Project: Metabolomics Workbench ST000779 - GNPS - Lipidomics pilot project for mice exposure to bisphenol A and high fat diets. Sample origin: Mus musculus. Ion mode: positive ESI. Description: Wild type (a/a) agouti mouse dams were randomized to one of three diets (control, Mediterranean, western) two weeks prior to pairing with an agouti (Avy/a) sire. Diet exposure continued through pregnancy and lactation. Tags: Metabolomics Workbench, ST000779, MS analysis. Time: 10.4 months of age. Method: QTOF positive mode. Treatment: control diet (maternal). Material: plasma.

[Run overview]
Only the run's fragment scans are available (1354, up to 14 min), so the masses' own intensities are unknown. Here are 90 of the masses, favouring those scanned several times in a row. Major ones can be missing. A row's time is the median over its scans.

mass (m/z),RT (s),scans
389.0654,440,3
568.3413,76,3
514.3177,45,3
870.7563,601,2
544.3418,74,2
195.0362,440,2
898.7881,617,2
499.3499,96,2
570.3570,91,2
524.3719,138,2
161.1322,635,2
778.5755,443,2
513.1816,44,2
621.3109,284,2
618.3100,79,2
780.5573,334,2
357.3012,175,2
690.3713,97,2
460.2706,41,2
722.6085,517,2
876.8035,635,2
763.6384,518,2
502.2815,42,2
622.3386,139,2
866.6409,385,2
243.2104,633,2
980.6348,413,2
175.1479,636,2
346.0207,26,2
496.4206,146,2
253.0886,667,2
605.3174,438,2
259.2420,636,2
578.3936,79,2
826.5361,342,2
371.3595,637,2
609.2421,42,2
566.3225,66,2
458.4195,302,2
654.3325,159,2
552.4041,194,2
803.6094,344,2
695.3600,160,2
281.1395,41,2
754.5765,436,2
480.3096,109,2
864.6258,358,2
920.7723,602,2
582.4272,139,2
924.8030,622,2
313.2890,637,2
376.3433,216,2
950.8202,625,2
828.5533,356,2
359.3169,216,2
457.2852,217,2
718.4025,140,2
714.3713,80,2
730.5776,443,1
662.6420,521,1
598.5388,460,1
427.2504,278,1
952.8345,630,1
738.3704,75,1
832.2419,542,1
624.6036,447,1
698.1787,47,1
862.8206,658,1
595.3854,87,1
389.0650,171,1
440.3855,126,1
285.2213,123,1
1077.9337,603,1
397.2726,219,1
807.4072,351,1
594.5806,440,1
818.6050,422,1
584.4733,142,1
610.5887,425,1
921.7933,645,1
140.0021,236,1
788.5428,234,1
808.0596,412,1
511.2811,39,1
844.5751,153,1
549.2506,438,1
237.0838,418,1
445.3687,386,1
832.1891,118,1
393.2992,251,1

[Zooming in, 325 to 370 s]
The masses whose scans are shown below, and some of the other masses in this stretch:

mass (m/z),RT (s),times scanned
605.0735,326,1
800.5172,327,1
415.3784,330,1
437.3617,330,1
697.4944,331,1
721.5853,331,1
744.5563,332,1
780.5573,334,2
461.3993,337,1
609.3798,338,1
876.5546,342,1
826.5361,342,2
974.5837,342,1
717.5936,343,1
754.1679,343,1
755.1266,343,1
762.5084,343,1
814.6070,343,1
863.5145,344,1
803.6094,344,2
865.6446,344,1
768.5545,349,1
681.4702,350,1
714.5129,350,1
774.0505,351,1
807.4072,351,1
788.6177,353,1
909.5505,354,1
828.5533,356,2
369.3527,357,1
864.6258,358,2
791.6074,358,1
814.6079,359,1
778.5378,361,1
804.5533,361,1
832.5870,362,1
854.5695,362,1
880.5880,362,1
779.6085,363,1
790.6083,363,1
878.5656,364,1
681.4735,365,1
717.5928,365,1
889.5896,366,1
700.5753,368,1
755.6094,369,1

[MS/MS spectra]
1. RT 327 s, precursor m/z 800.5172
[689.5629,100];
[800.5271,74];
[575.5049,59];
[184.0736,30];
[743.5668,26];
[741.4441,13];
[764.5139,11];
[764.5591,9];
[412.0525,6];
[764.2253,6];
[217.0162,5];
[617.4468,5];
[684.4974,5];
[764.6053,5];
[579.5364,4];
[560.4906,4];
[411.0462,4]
Best ion formula, uncertain: C44H76NNaO8P+. This ion alone may not settle the call.

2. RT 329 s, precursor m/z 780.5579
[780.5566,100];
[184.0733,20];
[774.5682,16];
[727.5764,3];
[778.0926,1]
C44H79NO8P+; most likely C44H78NO8P as [M+H]+. No structure assigned. Class: Glycerophospholipids.
Peak formulas, by exact mass: 780.5566 = C44H79NO8P+ precursor; 184.0733 = C5H15NO4P+

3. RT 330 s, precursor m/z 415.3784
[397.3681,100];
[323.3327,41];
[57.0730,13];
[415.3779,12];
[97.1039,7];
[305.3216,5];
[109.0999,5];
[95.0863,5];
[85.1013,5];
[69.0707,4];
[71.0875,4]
Tentatively the lipid MG 22:0 (C25H50O4, [M+H]+).
Peak formulas, by exact mass: 415.3779 = C25H51O4+ precursor; 397.3681 = C25H49O3+ (H2O lost); 323.3327 = C22H43O+ (C3H8O3 lost); 305.3216 = C22H41+; 95.0863 = C7H11+; 85.1013 = C6H13+; 69.0707 = C5H9+

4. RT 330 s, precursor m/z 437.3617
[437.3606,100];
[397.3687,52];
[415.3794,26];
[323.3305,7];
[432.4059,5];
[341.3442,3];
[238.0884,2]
Comes out with scan 3, and together they fit one molecule, C25H50O4, as [M+H]+ there and [M+Na]+ here. Tentatively the lipid MG 22:0 (C25H50O4, [M+Na]+). This ion alone may not settle the call.
Peak formulas, by exact mass: 437.3606 = C25H50NaO4+ precursor; 397.3687 = C25H49O3+ (HNaO lost); 341.3442 = C22H45O2+ (C3H5NaO2 lost); 323.3305 = C22H43O+

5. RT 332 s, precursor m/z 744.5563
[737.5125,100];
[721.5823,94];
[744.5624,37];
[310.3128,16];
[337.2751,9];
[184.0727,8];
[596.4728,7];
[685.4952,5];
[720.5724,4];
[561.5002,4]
Best ion formula, uncertain: C41H79NO8P+. Much of the strong signal is not assigned to this ion.

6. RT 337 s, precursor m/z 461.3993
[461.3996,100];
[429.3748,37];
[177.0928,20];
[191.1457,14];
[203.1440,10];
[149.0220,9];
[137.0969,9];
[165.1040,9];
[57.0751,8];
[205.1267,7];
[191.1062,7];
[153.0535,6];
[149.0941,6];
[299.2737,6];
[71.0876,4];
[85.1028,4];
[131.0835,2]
Best ion formula, uncertain: C30H53O3+.

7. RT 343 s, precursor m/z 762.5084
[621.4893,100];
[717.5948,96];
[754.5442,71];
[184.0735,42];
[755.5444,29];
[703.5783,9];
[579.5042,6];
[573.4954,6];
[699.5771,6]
Best ion formula, uncertain: C43H73NO8P+.

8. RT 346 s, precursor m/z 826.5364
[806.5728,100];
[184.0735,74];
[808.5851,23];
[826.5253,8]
The ion is C46H78NNaO8P+. A better scan would help confirm this.

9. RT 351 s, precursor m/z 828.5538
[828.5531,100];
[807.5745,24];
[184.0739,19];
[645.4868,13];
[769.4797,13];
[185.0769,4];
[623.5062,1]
Best ion formula, uncertain: C46H80NNaO8P+. Class: Glycerophospholipids.
Peak formulas, by exact mass: 828.5531 = C46H80NNaO8P+ precursor; 769.4797 = C43H71NaO8P+ (C3H9N lost)

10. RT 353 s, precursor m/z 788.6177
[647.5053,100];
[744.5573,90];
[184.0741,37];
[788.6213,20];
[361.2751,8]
C44H87NO8P+; most likely C44H86NO8P as [M+H]+. No structure assigned. Class: Glycerophospholipids.
Peak formulas, by exact mass: 788.6213 = C44H87NO8P+ precursor; 744.5573 = C41H79NO8P+ (C3H8 lost); 647.5053 = C36H72O7P+; 361.2751 = C23H37O3+; 184.0741 = C5H15NO4P+

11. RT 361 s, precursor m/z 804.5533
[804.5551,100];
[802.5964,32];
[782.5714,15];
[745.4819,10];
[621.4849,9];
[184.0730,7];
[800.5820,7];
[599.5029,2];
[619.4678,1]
The ion is C44H80NNaO8P+.

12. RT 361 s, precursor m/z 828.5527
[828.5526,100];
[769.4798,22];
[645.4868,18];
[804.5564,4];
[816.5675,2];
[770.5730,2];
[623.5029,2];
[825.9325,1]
C46H80NNaO8P+; most likely C46H80NO8P as [M+Na]+. No structure assigned.
Peak formulas, by exact mass: 828.5526 = C46H80NNaO8P+ precursor; 769.4798 = C43H71NaO8P+ (C3H9N lost)

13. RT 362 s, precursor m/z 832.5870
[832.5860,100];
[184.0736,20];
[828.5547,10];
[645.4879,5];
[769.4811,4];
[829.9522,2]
Lipid: PC 40:7 (C48H82NO8P, [M+H]+).
Peak formulas, by exact mass: 832.5860 = C48H83NO8P+ precursor; 645.4879 = C36H70O7P+; 184.0736 = C5H15NO4P+

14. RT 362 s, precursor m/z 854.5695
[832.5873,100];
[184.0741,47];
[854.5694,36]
Elutes with scan 13, and together they fit one molecule, C48H82NO8P, as [M+H]+ there and [M+Na]+ here. The ion is then C48H82NNaO8P+.

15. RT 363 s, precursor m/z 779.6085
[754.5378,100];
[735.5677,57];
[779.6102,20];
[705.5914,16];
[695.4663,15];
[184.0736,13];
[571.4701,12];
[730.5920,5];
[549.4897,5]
Best ion formula, uncertain: C45H84N2O6P+.

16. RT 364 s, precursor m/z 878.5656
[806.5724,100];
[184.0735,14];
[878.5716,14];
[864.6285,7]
Tentatively the lipid PC 42:9 (C50H82NO8P, [M+Na]+). This ion alone may not settle the call.

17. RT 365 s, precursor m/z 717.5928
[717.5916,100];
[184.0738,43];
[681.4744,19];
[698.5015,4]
sphingomyelin; SM 35:1;O2; C40H81N2O6P; [M+H]+.
Peak formulas, by exact mass: 717.5916 = C40H82N2O6P+ precursor; 184.0738 = C5H15NO4P+

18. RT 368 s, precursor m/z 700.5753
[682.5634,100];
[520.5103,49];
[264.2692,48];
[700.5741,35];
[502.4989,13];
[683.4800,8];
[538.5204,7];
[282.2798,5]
Level 3: HexCer 18:1;O2/16:0 | C40H77NO8 | [M+H]+.
Peak formulas, by exact mass: 700.5741 = C40H78NO8+ precursor; 682.5634 = C40H76NO7+ (H2O lost); 538.5204 = C34H68NO3+; 520.5103 = C34H66NO2+; 502.4989 = C34H64NO+; 282.2798 = C18H36NO+; 264.2692 = C18H34N+

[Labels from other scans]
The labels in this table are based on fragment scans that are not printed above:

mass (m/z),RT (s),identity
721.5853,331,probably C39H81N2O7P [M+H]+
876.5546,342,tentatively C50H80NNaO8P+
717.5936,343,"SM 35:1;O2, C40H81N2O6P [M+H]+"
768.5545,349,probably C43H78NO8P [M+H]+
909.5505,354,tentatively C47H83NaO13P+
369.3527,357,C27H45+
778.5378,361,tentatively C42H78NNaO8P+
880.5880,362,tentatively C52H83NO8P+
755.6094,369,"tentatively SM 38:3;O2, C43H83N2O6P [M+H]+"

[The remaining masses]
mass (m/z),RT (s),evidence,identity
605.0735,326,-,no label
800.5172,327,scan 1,tentatively C44H76NNaO8P+
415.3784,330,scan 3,"tentatively MG 22:0, C25H50O4 [M+H]+"
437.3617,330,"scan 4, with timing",probably [M+Na]+ of the molecule that gives 415.3784 (tentatively MG 22:0)
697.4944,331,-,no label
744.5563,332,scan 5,tentatively C41H79NO8P+ (the spectrum may be mixed)
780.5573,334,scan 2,probably C44H78NO8P [M+H]+
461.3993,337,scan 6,tentatively C30H53O3+
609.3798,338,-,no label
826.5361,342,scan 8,probably C46H78NNaO8P+
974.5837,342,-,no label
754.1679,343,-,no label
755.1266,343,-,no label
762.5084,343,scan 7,tentatively C43H73NO8P+
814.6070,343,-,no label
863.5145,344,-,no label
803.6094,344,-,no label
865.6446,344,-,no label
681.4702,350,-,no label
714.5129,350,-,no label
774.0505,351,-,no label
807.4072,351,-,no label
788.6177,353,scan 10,probably C44H86NO8P [M+H]+
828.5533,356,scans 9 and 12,probably C46H80NO8P [M+Na]+
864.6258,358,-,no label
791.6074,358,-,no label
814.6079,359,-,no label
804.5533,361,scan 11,probably C44H80NNaO8P+
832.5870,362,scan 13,"PC 40:7, C48H82NO8P [M+H]+"
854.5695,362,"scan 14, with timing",probably [M+Na]+ of the molecule that gives 832.5870 (PC 40:7)
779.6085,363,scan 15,tentatively C45H84N2O6P+
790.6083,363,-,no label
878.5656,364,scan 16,"tentatively PC 42:9, C50H82NO8P [M+Na]+"
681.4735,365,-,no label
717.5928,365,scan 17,"SM 35:1;O2, C40H81N2O6P [M+H]+"
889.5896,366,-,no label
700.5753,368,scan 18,"HexCer 18:1;O2/16:0, C40H77NO8 [M+H]+"

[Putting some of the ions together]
- At 330 s, 2 masses probably come from one molecule, tentatively MG 22:0 (C25H50O4): 415.3784 [M+H]+ and 437.3617 [M+Na]+.
- At 362 s, 2 masses probably come from one molecule, PC 40:7 (C48H82NO8P): 832.5870 [M+H]+ and 854.5695 [M+Na]+.